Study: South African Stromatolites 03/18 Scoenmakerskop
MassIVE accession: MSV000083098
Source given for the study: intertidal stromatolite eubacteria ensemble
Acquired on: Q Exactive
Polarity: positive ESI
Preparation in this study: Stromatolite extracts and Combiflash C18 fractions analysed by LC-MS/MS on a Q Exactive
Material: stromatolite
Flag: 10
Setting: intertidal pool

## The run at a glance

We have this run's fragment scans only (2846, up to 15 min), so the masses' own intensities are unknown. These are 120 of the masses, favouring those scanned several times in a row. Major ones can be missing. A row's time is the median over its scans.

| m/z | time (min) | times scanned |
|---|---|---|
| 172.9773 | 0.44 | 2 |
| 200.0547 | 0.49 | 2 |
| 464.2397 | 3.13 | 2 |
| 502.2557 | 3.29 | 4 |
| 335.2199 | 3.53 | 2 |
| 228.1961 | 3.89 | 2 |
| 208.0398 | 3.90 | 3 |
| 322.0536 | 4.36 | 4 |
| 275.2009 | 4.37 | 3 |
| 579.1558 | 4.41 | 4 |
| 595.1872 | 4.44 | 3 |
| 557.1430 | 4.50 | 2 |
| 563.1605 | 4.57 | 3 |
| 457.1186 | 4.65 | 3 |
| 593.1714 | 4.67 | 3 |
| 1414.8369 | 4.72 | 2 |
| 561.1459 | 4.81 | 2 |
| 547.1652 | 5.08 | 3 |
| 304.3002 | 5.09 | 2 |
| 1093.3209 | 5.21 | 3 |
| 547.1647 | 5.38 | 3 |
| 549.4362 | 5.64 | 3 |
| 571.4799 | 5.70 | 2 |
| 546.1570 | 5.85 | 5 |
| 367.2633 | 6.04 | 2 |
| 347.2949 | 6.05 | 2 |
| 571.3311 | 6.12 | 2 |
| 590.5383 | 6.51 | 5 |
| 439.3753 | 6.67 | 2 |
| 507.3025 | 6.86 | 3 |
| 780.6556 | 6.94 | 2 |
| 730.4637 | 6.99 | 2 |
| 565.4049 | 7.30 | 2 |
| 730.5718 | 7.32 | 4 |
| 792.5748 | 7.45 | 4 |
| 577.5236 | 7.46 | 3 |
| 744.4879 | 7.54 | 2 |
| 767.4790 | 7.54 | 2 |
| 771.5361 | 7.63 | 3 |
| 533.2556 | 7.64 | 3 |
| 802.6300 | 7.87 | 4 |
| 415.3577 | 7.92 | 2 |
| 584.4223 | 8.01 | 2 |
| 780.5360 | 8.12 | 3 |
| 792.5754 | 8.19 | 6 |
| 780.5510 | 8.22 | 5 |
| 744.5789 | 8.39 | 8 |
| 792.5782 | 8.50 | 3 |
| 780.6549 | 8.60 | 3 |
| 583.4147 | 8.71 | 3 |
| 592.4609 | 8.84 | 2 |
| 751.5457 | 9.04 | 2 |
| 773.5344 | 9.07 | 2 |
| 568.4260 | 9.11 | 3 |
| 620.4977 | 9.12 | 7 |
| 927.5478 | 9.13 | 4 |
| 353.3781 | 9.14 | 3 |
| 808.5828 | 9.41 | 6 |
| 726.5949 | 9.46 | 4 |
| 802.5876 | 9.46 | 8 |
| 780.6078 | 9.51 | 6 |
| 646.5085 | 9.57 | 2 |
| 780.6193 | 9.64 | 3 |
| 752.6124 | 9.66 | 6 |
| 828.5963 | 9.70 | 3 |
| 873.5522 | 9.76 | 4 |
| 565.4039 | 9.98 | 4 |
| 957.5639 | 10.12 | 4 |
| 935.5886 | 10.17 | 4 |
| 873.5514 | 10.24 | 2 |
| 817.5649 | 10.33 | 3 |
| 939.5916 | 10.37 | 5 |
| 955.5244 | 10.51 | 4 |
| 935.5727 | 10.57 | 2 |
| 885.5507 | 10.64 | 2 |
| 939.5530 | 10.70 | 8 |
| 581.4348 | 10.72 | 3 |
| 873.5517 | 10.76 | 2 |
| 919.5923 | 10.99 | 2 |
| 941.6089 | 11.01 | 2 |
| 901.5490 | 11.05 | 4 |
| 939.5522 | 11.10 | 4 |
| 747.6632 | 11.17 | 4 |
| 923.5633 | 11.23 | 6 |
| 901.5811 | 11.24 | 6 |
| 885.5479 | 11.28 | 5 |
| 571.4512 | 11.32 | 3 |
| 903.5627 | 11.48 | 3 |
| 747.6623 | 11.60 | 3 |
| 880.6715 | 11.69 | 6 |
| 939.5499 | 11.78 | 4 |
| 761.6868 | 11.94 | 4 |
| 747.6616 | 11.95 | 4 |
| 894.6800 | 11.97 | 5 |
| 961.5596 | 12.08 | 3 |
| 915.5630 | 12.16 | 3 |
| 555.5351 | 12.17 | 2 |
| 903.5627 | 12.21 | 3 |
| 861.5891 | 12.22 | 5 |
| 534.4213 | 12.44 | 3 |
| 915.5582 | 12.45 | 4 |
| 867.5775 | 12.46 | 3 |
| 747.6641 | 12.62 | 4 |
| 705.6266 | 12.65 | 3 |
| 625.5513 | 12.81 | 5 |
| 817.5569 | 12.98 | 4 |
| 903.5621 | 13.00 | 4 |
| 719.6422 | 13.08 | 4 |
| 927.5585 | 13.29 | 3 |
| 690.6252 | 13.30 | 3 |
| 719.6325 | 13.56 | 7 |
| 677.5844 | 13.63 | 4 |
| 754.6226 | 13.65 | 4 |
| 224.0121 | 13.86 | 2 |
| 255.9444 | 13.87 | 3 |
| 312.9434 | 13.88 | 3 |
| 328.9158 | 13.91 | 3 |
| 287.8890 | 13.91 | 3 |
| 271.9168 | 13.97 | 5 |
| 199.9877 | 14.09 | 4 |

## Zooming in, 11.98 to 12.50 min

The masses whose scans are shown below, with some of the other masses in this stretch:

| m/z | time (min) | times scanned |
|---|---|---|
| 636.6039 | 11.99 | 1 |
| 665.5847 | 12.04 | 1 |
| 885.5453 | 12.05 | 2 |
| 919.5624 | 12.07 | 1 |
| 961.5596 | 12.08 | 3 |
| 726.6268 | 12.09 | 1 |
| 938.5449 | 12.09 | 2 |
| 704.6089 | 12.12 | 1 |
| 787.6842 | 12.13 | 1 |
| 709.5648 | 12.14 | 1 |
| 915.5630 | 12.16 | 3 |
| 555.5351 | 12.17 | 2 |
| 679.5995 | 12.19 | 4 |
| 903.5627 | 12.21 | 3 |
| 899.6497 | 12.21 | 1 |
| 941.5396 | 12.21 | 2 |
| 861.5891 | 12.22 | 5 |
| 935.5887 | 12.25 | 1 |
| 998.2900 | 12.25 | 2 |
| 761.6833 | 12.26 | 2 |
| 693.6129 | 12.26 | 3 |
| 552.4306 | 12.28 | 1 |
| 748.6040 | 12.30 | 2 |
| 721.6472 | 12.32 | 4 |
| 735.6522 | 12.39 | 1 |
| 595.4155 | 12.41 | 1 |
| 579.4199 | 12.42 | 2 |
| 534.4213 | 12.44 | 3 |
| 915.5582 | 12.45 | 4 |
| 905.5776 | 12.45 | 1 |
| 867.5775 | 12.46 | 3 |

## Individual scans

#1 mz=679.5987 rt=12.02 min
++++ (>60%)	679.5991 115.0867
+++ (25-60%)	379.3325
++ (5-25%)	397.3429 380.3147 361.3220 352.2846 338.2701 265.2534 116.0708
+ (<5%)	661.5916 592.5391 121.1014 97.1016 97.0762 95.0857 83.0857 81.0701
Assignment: Ion C41H79N2O5+, likely [M+H]+ of C41H78N2O5; structure open. Likely class: Carboxylic acids and derivatives.
Chance of each structure for C41H78N2O5 [M+H]+: CCCCCCCCC=CCCCCCCCC(=O)OC(CCCCCCCCCCCCCCC)CC(=O)NC(CCCN)C(=O)O (in silico) (10%); CCCCCCCCC=CCCCCCCCC(=O)OC(CCCCCCCCC)CCCCCCCC(=O)NC(CCCN)C(=O)O (10%); not listed (80%)
Peak formulas, by exact mass: 115.0867 C5H11N2O+; 116.0708 C5H10NO2+; 265.2534 C18H33O+; 338.2701 C20H36NO3+; 352.2846 C21H38NO3+; 361.3220 C23H41N2O+; 379.3325 C23H43N2O2+; 380.3147 C23H42NO3+; 397.3429 C23H45N2O3+; 679.5991 precursor

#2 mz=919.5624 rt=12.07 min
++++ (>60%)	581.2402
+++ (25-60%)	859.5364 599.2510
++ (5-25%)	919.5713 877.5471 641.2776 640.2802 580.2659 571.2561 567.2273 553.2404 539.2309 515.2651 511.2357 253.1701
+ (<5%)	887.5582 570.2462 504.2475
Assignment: Best ion formula, uncertain: C55H75N4O8+.
Peak formulas, by exact mass: 253.1701 C17H21N2+; 571.2561 C32H35N4O6+; 580.2659 C31H38N3O8+; 581.2402 C33H33N4O6+; 599.2510 C33H35N4O7+; 859.5364 C53H71N4O6+; 877.5471 C53H73N4O7+

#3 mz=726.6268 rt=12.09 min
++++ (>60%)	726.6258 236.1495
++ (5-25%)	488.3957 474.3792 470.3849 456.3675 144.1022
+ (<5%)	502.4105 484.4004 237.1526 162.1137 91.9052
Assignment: Level 3: DGTS 33:0 | C43H83NO7 | [M+H]+.
Peak formulas, by exact mass: 144.1022 C7H14NO2+; 236.1495 C10H22NO5+; 456.3675 C26H50NO5+; 470.3849 C27H52NO5+; 474.3792 C26H52NO6+; 488.3957 C27H54NO6+; 502.4105 C28H56NO6+; 726.6258 precursor

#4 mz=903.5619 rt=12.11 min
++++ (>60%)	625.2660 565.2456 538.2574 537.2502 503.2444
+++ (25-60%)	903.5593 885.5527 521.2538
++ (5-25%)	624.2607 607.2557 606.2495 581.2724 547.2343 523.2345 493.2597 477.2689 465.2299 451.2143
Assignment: Ion C55H75N4O7+, likely [M+H]+ of C55H74N4O7; structure open. Likely class: Tetrapyrroles and derivatives.
Chance of each structure for C55H74N4O7 [M+H]+: C=Cc1c(C)c2cc3nc(c4c5nc(cc6[nH]c(cc1[nH]2)c(C)c6CC)C(C)=C5C(=O)OC4(O)C(=O)OC)C(CCC(=O)OCC=C(C)CCCC(C)CCCC(C)CCCC(C)C)C3C (42%); not listed (58%)
Peak formulas, by exact mass: 451.2143 C28H27N4O2+; 465.2299 C29H29N4O2+; 523.2345 C31H31N4O4+; 537.2502 C32H33N4O4+; 547.2343 C33H31N4O4+; 565.2456 C33H33N4O5+; 606.2495 C37H36NO7+; 607.2557 C35H35N4O6+; 625.2660 C35H37N4O7+; 885.5527 C55H73N4O6+; 903.5593 precursor

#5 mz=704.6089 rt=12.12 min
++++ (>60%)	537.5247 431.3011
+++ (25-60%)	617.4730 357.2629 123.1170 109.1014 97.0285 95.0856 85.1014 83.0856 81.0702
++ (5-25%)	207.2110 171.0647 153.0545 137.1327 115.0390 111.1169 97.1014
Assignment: [M+NH4]+ of C40H78O8; a weak lead is CCCCCCC(C)CCCCCCCCCOCC(COC1C(O)C(O)C(O)C1O)OC(=O)CCCCCCCCCCC(C)CC or something close to it.
Peak formulas, by exact mass: 81.0702 C6H9+; 83.0856 C6H11+; 85.1014 C6H13+; 95.0856 C7H11+; 97.0285 C5H5O2+; 97.1014 C7H13+; 109.1014 C8H13+; 111.1169 C8H15+; 115.0390 C5H7O3+; 123.1170 C9H15+; 137.1327 C10H17+; 153.0545 C8H9O3+; 171.0647 C8H11O4+; 207.2110 C15H27+; 357.2629 C20H37O5+; 537.5247 C35H69O3+

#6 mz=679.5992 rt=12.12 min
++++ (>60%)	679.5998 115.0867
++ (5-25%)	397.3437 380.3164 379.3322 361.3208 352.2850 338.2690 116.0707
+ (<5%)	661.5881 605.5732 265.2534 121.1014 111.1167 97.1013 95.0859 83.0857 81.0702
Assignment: Ion C41H79N2O5+, likely [M+H]+ of C41H78N2O5; structure open. Likely class: Carboxylic acids and derivatives.
Chance of each structure for C41H78N2O5 [M+H]+: CCCCCCCCC=CCCCCCCCC(=O)OC(CCCCCCCCCCCCCCC)CC(=O)NC(CCCN)C(=O)O (in silico) (10%); CCCCCCCCC=CCCCCCCCC(=O)OC(CCCCCCCCC)CCCCCCCC(=O)NC(CCCN)C(=O)O (10%); not listed (80%)
Peak formulas, by exact mass: 83.0857 C6H11+; 115.0867 C5H11N2O+; 116.0707 C5H10NO2+; 265.2534 C18H33O+; 338.2690 C20H36NO3+; 352.2850 C21H38NO3+; 361.3208 C23H41N2O+; 379.3322 C23H43N2O2+; 380.3164 C23H42NO3+; 397.3437 C23H45N2O3+; 679.5998 precursor

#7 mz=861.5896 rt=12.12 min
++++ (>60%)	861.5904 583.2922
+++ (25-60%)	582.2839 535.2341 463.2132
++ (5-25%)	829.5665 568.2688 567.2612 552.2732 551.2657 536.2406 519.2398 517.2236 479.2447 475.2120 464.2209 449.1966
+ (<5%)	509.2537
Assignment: Best ion formula, uncertain: C54H77N4O5+.
Chance of each structure for C54H76N4O5 [M+H]+: CCc1c(C)c2[nH]c1=Cc1[nH]c3c(c1C)C(=O)C(C(=O)OC)C3=C1NC(=Cc3[nH]c(c(C)c3C)C=2)C(C)C1CCC(=O)OCC=C(C)CCCC(C)CCCC(C)CCCC(C)C (4%); CCC1c2cc3cc4c([nH]3)c(c3nc(cc5[nH]c(cc(n2)C1C)c(C(C)=O)c5C)C(C)C3CCC(=O)OCC=C(C)CCCC(C)CCCC(C)CCCC(C)C)C(C(=O)OC)C4 (3%); C=Cc1c2[nH]c(c1C)C=C1NC(C3=c4[nH]c(c(C)c4=C(O)C3C(=O)OC)C=c3[nH]c(c(C)c3CC)=C2)C(CCC(=O)OCC=C(C)CCCC(C)CCCC(C)CCCCC)C1C (3%); not listed (90%)
Peak formulas, by exact mass: 449.1966 C28H25N4O2+; 463.2132 C29H27N4O2+; 475.2120 C30H27N4O2+; 479.2447 C30H31N4O2+; 509.2537 C31H33N4O3+; 517.2236 C34H31NO4+•; 519.2398 C32H31N4O3+; 535.2341 C32H31N4O4+; 536.2406 C32H32N4O4+•; 551.2657 C33H35N4O4+; 567.2612 C33H35N4O5+; 582.2839 C34H38N4O5+•; 583.2922 C34H39N4O5+; 829.5665 C53H73N4O4+; 861.5904 precursor

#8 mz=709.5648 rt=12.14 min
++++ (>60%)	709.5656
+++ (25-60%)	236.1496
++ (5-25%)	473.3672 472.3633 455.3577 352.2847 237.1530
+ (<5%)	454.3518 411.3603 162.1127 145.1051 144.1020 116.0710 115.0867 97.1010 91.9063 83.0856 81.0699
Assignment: Appears at about the same time as scan 5, and the two masses fit one molecule, C40H78O8, as [M+NH4]+ there and [M+Na]+ here. From this scan alone: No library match. No confident formula. Small ions: 162.1127 C7H16NO3+, 144.1020 C7H14NO2+, 116.0710 C5H10NO2+.

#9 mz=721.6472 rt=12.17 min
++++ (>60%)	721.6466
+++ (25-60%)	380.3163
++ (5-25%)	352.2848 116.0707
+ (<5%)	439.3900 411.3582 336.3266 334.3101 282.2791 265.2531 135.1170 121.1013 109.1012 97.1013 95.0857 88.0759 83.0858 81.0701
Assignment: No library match. Ranked ion formulas (unconfirmed): C44H85N2O5+, score 0.30. Small ions: 116.0707 C5H10NO2+, 97.1013 C7H13+, 95.0857 C7H11+, 83.0858 C6H11+, 81.0701 C6H9+.

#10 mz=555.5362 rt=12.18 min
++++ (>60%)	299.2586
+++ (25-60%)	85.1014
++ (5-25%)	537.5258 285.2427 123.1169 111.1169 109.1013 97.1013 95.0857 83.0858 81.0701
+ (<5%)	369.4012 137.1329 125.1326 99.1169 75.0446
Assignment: Ion formula C35H71O4+; adduct and structure open. Likely class: Glycerolipids.
Peak formulas, by exact mass: 75.0446 C3H7O2+; 81.0701 C6H9+; 83.0858 C6H11+; 85.1014 C6H13+; 95.0857 C7H11+; 97.1013 C7H13+; 109.1013 C8H13+; 111.1169 C8H15+; 123.1169 C9H15+; 137.1329 C10H17+; 285.2427 C17H33O3+; 299.2586 C18H35O3+; 537.5258 C35H69O3+

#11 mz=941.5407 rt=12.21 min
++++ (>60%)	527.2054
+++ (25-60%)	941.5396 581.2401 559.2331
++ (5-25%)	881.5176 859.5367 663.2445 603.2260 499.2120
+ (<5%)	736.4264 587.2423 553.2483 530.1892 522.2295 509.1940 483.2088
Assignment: Ion C55H74N4NaO8+, likely [M+Na]+ of C55H74N4O8; structure open. Another ion of the same compound would help confirm this.
Peak formulas, by exact mass: 530.1892 C27H29N3NaO7+; 603.2260 C35H31N4O6+; 881.5176 C53H70N4NaO6+; 941.5396 precursor

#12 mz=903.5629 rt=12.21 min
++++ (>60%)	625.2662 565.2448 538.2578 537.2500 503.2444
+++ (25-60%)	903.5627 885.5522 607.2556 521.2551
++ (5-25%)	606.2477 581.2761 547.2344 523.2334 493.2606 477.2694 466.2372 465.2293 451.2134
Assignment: Ion C55H75N4O7+, likely [M+H]+ of C55H74N4O7; structure open. Likely class: Tetrapyrroles and derivatives.
Chance of each structure for C55H74N4O7 [M+H]+: C=Cc1c(C)c2cc3nc(c4c5nc(cc6[nH]c(cc1[nH]2)c(C)c6CC)C(C)=C5C(=O)OC4(O)C(=O)OC)C(CCC(=O)OCC=C(C)CCCC(C)CCCC(C)CCCC(C)C)C3C (42%); not listed (58%)
Peak formulas, by exact mass: 466.2372 C31H32NO3+; 477.2694 C24H37N4O6+; 523.2334 C31H31N4O4+; 537.2500 C32H33N4O4+; 547.2344 C33H31N4O4+; 565.2448 C33H33N4O5+; 581.2761 C34H37N4O5+; 606.2477 C37H36NO7+; 607.2556 C35H35N4O6+; 625.2662 C35H37N4O7+; 885.5522 C55H73N4O6+; 903.5627 precursor

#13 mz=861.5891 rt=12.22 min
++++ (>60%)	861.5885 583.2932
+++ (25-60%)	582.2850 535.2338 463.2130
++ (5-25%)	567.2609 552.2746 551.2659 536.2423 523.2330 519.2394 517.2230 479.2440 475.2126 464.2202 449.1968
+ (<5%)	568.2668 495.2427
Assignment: Best ion formula, uncertain: C54H77N4O5+.
Chance of each structure for C54H76N4O5 [M+H]+: CCc1c(C)c2[nH]c1=Cc1[nH]c3c(c1C)C(=O)C(C(=O)OC)C3=C1NC(=Cc3[nH]c(c(C)c3C)C=2)C(C)C1CCC(=O)OCC=C(C)CCCC(C)CCCC(C)CCCC(C)C (4%); CCC1c2cc3cc4c([nH]3)c(c3nc(cc5[nH]c(cc(n2)C1C)c(C(C)=O)c5C)C(C)C3CCC(=O)OCC=C(C)CCCC(C)CCCC(C)CCCC(C)C)C(C(=O)OC)C4 (3%); C=Cc1c2[nH]c(c1C)C=C1NC(C3=c4[nH]c(c(C)c4=C(O)C3C(=O)OC)C=c3[nH]c(c(C)c3CC)=C2)C(CCC(=O)OCC=C(C)CCCC(C)CCCC(C)CCCCC)C1C (3%); not listed (90%)
Peak formulas, by exact mass: 449.1968 C28H25N4O2+; 463.2130 C29H27N4O2+; 464.2202 C26H30N3O5+; 475.2126 C30H27N4O2+; 479.2440 C30H31N4O2+; 517.2230 C34H31NO4+•; 519.2394 C32H31N4O3+; 523.2330 C31H31N4O4+; 535.2338 C32H31N4O4+; 551.2659 C33H35N4O4+; 552.2746 C35H38NO5+; 567.2609 C33H35N4O5+; 582.2850 C34H38N4O5+•; 583.2932 C34H39N4O5+; 861.5885 precursor

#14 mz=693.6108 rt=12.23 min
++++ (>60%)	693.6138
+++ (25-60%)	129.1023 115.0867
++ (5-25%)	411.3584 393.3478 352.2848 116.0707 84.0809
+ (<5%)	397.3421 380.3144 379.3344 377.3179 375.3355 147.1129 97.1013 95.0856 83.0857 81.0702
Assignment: Ion C42H81N2O5+, likely [M+H]+ of C42H80N2O5; structure open. Likely class: Carboxylic acids and derivatives.
Chance of each structure for C42H80N2O5 [M+H]+: CCCCCCCCC=CCCCCCCCC(=O)OC(CCCCCCCCCC)CCCCCCCC(=O)NC(CCCN)C(=O)O (14%); CCCCCCCCC=CCCCCCCCC(=O)OC(CCCCCCCCCCCCCCCC)CC(=O)NC(CCCN)C(=O)O (in silico) (7%); CCCCCCCCCCCCCCCC(CC(=O)NC(CCCN)C(=O)O)OC(=O)CCCCCCCCCC1CC1CCCCCC (5%); not listed (74%)
Peak formulas, by exact mass: 81.0702 C6H9+; 83.0857 C6H11+; 84.0809 C5H10N+; 95.0856 C7H11+; 97.1013 C7H13+; 115.0867 C5H11N2O+; 116.0707 C5H10NO2+; 129.1023 C6H13N2O+; 147.1129 C6H15N2O2+; 352.2848 C21H38NO3+; 377.3179 C23H41N2O2+; 393.3478 C24H45N2O2+; 397.3421 C23H45N2O3+; 411.3584 C24H47N2O3+; 693.6138 precursor

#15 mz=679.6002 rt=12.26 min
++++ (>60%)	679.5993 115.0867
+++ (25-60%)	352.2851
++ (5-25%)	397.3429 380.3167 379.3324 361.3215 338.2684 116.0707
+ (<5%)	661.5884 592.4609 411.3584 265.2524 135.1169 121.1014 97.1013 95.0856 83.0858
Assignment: Ion C41H79N2O5+, likely [M+H]+ of C41H78N2O5; structure open. Likely class: Carboxylic acids and derivatives.
Chance of each structure for C41H78N2O5 [M+H]+: CCCCCCCCC=CCCCCCCCC(=O)OC(CCCCCCCCCCCCCCC)CC(=O)NC(CCCN)C(=O)O (in silico) (10%); CCCCCCCCC=CCCCCCCCC(=O)OC(CCCCCCCCC)CCCCCCCC(=O)NC(CCCN)C(=O)O (10%); not listed (80%)
Peak formulas, by exact mass: 83.0858 C6H11+; 95.0856 C7H11+; 97.1013 C7H13+; 115.0867 C5H11N2O+; 116.0707 C5H10NO2+; 121.1014 C9H13+; 265.2524 C18H33O+; 338.2684 C20H36NO3+; 352.2851 C21H38NO3+; 361.3215 C23H41N2O+; 379.3324 C23H43N2O2+; 380.3167 C23H42NO3+; 397.3429 C23H45N2O3+; 411.3584 C24H47N2O3+; 661.5884 C41H77N2O4+; 679.5993 precursor

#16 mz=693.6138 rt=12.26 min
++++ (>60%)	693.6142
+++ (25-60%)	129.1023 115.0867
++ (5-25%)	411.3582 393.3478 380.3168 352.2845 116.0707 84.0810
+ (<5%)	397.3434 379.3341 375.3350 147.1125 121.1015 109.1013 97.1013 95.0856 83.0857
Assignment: Ion C42H81N2O5+, likely [M+H]+ of C42H80N2O5; structure open. Likely class: Carboxylic acids and derivatives.
Chance of each structure for C42H80N2O5 [M+H]+: CCCCCCCCC=CCCCCCCCC(=O)OC(CCCCCCCCCC)CCCCCCCC(=O)NC(CCCN)C(=O)O (14%); CCCCCCCCC=CCCCCCCCC(=O)OC(CCCCCCCCCCCCCCCC)CC(=O)NC(CCCN)C(=O)O (in silico) (7%); CCCCCCCCCCCCCCCC(CC(=O)NC(CCCN)C(=O)O)OC(=O)CCCCCCCCCC1CC1CCCCCC (5%); not listed (74%)
Peak formulas, by exact mass: 83.0857 C6H11+; 84.0810 C5H10N+; 95.0856 C7H11+; 97.1013 C7H13+; 109.1013 C8H13+; 115.0867 C5H11N2O+; 116.0707 C5H10NO2+; 121.1015 C9H13+; 129.1023 C6H13N2O+; 147.1125 C6H15N2O2+; 352.2845 C21H38NO3+; 379.3341 C23H43N2O2+; 380.3168 C23H42NO3+; 393.3478 C24H45N2O2+; 397.3434 C23H45N2O3+; 411.3582 C24H47N2O3+; 693.6142 precursor

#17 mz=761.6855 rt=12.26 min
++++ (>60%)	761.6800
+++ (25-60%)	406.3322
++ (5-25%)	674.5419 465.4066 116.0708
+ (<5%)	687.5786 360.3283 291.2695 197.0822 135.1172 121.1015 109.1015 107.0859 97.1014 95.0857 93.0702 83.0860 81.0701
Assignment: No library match. No confident formula. Small ions: 116.0708 C5H10NO2+, 109.1015 C8H13+, 95.0857 C7H11+, 93.0702 C7H9+, 83.0860 C6H11+, 81.0701 C6H9+.

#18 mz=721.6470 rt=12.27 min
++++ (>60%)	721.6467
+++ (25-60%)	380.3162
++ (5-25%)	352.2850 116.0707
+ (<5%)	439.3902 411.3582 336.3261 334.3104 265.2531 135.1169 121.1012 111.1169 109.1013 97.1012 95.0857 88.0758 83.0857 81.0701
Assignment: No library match. Ranked ion formulas (unconfirmed): C44H85N2O5+, score 0.28. Small ions: 121.1012 C9H13+, 116.0707 C5H10NO2+, 97.1012 C7H13+, 95.0857 C7H11+, 83.0857 C6H11+, 81.0701 C6H9+.

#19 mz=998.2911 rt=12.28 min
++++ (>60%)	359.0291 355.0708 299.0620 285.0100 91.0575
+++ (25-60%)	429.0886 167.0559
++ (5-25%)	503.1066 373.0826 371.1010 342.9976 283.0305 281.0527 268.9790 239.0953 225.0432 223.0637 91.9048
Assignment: Likely siloxane background ion.

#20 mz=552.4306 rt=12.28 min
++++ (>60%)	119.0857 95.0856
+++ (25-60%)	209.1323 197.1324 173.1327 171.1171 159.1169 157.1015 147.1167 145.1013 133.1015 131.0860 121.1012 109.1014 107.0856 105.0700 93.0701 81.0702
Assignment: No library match. No confident formula. Small ions: 173.1327 C13H17+, 171.1171 C13H15+, 159.1169 C12H15+, 157.1015 C12H13+, 147.1167 C11H15+, 145.1013 C11H13+, 133.1015 C10H13+, 131.0860 C10H11+, 121.1012 C9H13+, 119.0857 C9H11+, 109.1014 C8H13+, 107.0856 C8H11+, 105.0700 C8H9+, 95.0856 C7H11+, 93.0701 C7H9+, 81.0702 C6H9+.

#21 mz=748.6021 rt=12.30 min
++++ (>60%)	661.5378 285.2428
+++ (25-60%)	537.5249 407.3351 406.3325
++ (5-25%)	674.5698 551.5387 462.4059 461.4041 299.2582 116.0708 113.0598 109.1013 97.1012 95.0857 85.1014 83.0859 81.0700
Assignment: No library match. No confident formula. Small ions: 116.0708 C5H10NO2+, 113.0598 C6H9O2+, 109.1013 C8H13+, 97.1012 C7H13+, 95.0857 C7H11+, 85.1014 C6H13+, 83.0859 C6H11+, 81.0700 C6H9+.

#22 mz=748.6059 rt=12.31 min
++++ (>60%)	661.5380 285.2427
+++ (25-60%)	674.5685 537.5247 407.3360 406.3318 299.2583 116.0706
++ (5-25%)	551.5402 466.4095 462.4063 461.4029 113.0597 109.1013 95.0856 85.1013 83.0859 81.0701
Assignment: Best ion formula, uncertain: C43H83NNaO7+.
Peak formulas, by exact mass: 81.0701 C6H9+; 83.0859 C6H11+; 85.1013 C6H13+; 95.0856 C7H11+; 109.1013 C8H13+; 113.0597 C6H9O2+; 116.0706 C5H10NO2+; 285.2427 C17H33O3+; 299.2583 C18H35O3+; 406.3318 C25H44NO3+; 407.3360 C22H47O6+; 537.5247 C35H69O3+; 551.5402 C36H71O3+; 674.5685 C40H77NNaO5+

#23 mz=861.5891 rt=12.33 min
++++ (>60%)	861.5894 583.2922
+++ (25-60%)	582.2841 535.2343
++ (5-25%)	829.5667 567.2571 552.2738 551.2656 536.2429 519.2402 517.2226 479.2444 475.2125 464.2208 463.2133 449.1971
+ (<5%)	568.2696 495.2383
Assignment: Best ion formula, uncertain: C54H77N4O5+.
Chance of each structure for C54H76N4O5 [M+H]+: CCc1c(C)c2[nH]c1=Cc1[nH]c3c(c1C)C(=O)C(C(=O)OC)C3=C1NC(=Cc3[nH]c(c(C)c3C)C=2)C(C)C1CCC(=O)OCC=C(C)CCCC(C)CCCC(C)CCCC(C)C (4%); CCC1c2cc3cc4c([nH]3)c(c3nc(cc5[nH]c(cc(n2)C1C)c(C(C)=O)c5C)C(C)C3CCC(=O)OCC=C(C)CCCC(C)CCCC(C)CCCC(C)C)C(C(=O)OC)C4 (3%); C=Cc1c2[nH]c(c1C)C=C1NC(C3=c4[nH]c(c(C)c4=C(O)C3C(=O)OC)C=c3[nH]c(c(C)c3CC)=C2)C(CCC(=O)OCC=C(C)CCCC(C)CCCC(C)CCCCC)C1C (3%); not listed (90%)
Peak formulas, by exact mass: 449.1971 C28H25N4O2+; 463.2133 C29H27N4O2+; 475.2125 C30H27N4O2+; 479.2444 C30H31N4O2+; 495.2383 C30H31N4O3+; 519.2402 C32H31N4O3+; 535.2343 C32H31N4O4+; 536.2429 C34H34NO5+; 551.2656 C33H35N4O4+; 552.2738 C35H38NO5+; 582.2841 C34H38N4O5+•; 583.2922 C34H39N4O5+; 829.5667 C53H73N4O4+; 861.5894 precursor

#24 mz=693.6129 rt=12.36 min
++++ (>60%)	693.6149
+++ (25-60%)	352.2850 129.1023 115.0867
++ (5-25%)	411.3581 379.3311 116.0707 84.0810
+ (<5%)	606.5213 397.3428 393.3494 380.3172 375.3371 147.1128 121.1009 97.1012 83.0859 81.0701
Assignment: Ion C42H81N2O5+, likely [M+H]+ of C42H80N2O5; structure open. Likely class: Carboxylic acids and derivatives.
Chance of each structure for C42H80N2O5 [M+H]+: CCCCCCCCC=CCCCCCCCC(=O)OC(CCCCCCCCCC)CCCCCCCC(=O)NC(CCCN)C(=O)O (6%); CCCCCCCCCCCCCCCC(CC(=O)NC(CCCN)C(=O)O)OC(=O)CCCCCCCCCC1CC1CCCCCC (6%); CCCCCCCCCC=CCCCCCCCC(=O)OC(CCCCCCCCC)CCCCCCCC(=O)NC(CCCN)C(=O)O (4%); not listed (84%)
Peak formulas, by exact mass: 81.0701 C6H9+; 83.0859 C6H11+; 84.0810 C5H10N+; 97.1012 C7H13+; 115.0867 C5H11N2O+; 116.0707 C5H10NO2+; 121.1009 C9H13+; 129.1023 C6H13N2O+; 147.1128 C6H15N2O2+; 352.2850 C21H38NO3+; 375.3371 C24H43N2O+; 379.3311 C23H43N2O2+; 380.3172 C23H42NO3+; 393.3494 C24H45N2O2+; 397.3428 C23H45N2O3+; 411.3581 C24H47N2O3+; 693.6149 precursor

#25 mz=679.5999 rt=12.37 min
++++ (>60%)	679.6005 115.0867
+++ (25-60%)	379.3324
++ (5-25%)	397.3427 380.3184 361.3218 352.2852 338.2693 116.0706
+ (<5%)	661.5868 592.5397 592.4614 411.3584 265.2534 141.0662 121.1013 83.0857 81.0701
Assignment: Ion C41H79N2O5+, likely [M+H]+ of C41H78N2O5; structure open. Likely class: Carboxylic acids and derivatives.
Chance of each structure for C41H78N2O5 [M+H]+: CCCCCCCCC=CCCCCCCCC(=O)OC(CCCCCCCCCCCCCCC)CC(=O)NC(CCCN)C(=O)O (in silico) (10%); CCCCCCCCC=CCCCCCCCC(=O)OC(CCCCCCCCC)CCCCCCCC(=O)NC(CCCN)C(=O)O (10%); not listed (80%)
Peak formulas, by exact mass: 83.0857 C6H11+; 115.0867 C5H11N2O+; 116.0706 C5H10NO2+; 338.2693 C20H36NO3+; 352.2852 C21H38NO3+; 361.3218 C23H41N2O+; 379.3324 C23H43N2O2+; 397.3427 C23H45N2O3+; 679.6005 precursor

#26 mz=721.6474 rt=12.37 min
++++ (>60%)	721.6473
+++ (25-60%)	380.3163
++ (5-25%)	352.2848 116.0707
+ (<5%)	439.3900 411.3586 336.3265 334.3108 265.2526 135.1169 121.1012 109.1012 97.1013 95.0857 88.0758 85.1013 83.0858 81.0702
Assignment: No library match. Ranked ion formulas (unconfirmed): C44H85N2O5+, score 0.20. Small ions: 116.0707 C5H10NO2+, 97.1013 C7H13+, 95.0857 C7H11+, 83.0858 C6H11+, 81.0702 C6H9+.

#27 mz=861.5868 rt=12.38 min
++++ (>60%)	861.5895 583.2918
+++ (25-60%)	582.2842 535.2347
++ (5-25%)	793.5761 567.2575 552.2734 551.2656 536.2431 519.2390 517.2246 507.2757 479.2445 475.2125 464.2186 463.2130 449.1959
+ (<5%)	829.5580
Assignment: Best ion formula, uncertain: C54H77N4O5+.
Chance of each structure for C54H76N4O5 [M+H]+: CCc1c(C)c2[nH]c1=Cc1[nH]c3c(c1C)C(=O)C(C(=O)OC)C3=C1NC(=Cc3[nH]c(c(C)c3C)C=2)C(C)C1CCC(=O)OCC=C(C)CCCC(C)CCCC(C)CCCC(C)C (4%); CCC1c2cc3cc4c([nH]3)c(c3nc(cc5[nH]c(cc(n2)C1C)c(C(C)=O)c5C)C(C)C3CCC(=O)OCC=C(C)CCCC(C)CCCC(C)CCCC(C)C)C(C(=O)OC)C4 (3%); C=Cc1c2[nH]c(c1C)C=C1NC(C3=c4[nH]c(c(C)c4=C(O)C3C(=O)OC)C=c3[nH]c(c(C)c3CC)=C2)C(CCC(=O)OCC=C(C)CCCC(C)CCCC(C)CCCCC)C1C (3%); not listed (90%)
Peak formulas, by exact mass: 449.1959 C28H25N4O2+; 463.2130 C29H27N4O2+; 475.2125 C30H27N4O2+; 479.2445 C30H31N4O2+; 507.2757 C32H35N4O2+; 517.2246 C34H31NO4+•; 519.2390 C32H31N4O3+; 535.2347 C32H31N4O4+; 536.2431 C34H34NO5+; 551.2656 C33H35N4O4+; 582.2842 C34H38N4O5+•; 583.2918 C34H39N4O5+; 861.5895 precursor

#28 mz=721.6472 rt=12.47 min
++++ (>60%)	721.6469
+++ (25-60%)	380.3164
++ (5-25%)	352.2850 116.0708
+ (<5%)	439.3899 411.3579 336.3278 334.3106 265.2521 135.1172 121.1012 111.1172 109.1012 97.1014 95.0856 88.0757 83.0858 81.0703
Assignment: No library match. Ranked ion formulas (unconfirmed): C44H85N2O5+, score 0.31. Small ions: 121.1012 C9H13+, 116.0708 C5H10NO2+, 97.1014 C7H13+, 95.0856 C7H11+, 83.0858 C6H11+, 81.0703 C6H9+.

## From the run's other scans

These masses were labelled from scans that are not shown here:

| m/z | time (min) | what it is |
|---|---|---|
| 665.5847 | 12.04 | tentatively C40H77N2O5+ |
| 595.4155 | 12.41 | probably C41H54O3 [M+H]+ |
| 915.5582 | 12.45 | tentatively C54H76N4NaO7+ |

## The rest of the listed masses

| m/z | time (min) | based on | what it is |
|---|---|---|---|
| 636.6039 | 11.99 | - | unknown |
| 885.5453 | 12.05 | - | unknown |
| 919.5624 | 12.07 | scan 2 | tentatively C55H75N4O8+ |
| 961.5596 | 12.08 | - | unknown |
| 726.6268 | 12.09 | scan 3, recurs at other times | DGTS 33:0, C43H83NO7 [M+H]+ (perhaps background, or a peak's tail) |
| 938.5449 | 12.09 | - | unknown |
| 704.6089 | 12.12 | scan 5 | tentatively CCCCCCC(C)CCCCCCCCCOCC(COC1C(O)C(O)C(O)C1O)OC(=O)CCCCCCCCCCC(C)CC or an isomer, C40H78O8 [M+NH4]+ |
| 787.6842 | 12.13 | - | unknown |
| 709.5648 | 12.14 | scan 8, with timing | probably [M+Na]+ of the molecule that gives 704.6089 (C40H78O8) |
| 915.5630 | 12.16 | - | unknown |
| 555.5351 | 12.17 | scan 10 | C35H71O4+ |
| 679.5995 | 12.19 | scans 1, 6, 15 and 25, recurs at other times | probably C41H78N2O5 [M+H]+ (perhaps background, or a peak's tail) |
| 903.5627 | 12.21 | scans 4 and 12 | probably C55H74N4O7 [M+H]+ |
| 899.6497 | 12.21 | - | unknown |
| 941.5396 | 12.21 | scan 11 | probably C55H74N4O8 [M+Na]+ |
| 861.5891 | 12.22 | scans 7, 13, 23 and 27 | tentatively C54H77N4O5+ |
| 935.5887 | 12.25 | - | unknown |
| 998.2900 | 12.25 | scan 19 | probably a siloxane background ion |
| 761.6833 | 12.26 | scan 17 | unknown |
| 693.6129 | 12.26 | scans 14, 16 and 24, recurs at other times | probably C42H80N2O5 [M+H]+ (perhaps background, or a peak's tail) |
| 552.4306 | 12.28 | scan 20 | unknown |
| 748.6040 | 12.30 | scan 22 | tentatively C43H83NNaO7+ |
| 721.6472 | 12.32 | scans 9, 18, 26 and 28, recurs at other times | unknown (perhaps background, or a peak's tail) |
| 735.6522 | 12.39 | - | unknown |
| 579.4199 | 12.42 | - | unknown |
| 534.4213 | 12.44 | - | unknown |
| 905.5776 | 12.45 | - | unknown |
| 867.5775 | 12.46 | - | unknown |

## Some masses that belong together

- At 12.12 min, 2 masses probably come from one molecule, tentatively CCCCCCC(C)CCCCCCCCCOCC(COC1C(O)C(O)C(O)C1O)OC(=O)CCCCCCCCCCC(C)CC or an isomer (C40H78O8): 704.6089 [M+NH4]+ and 709.5648 [M+Na]+.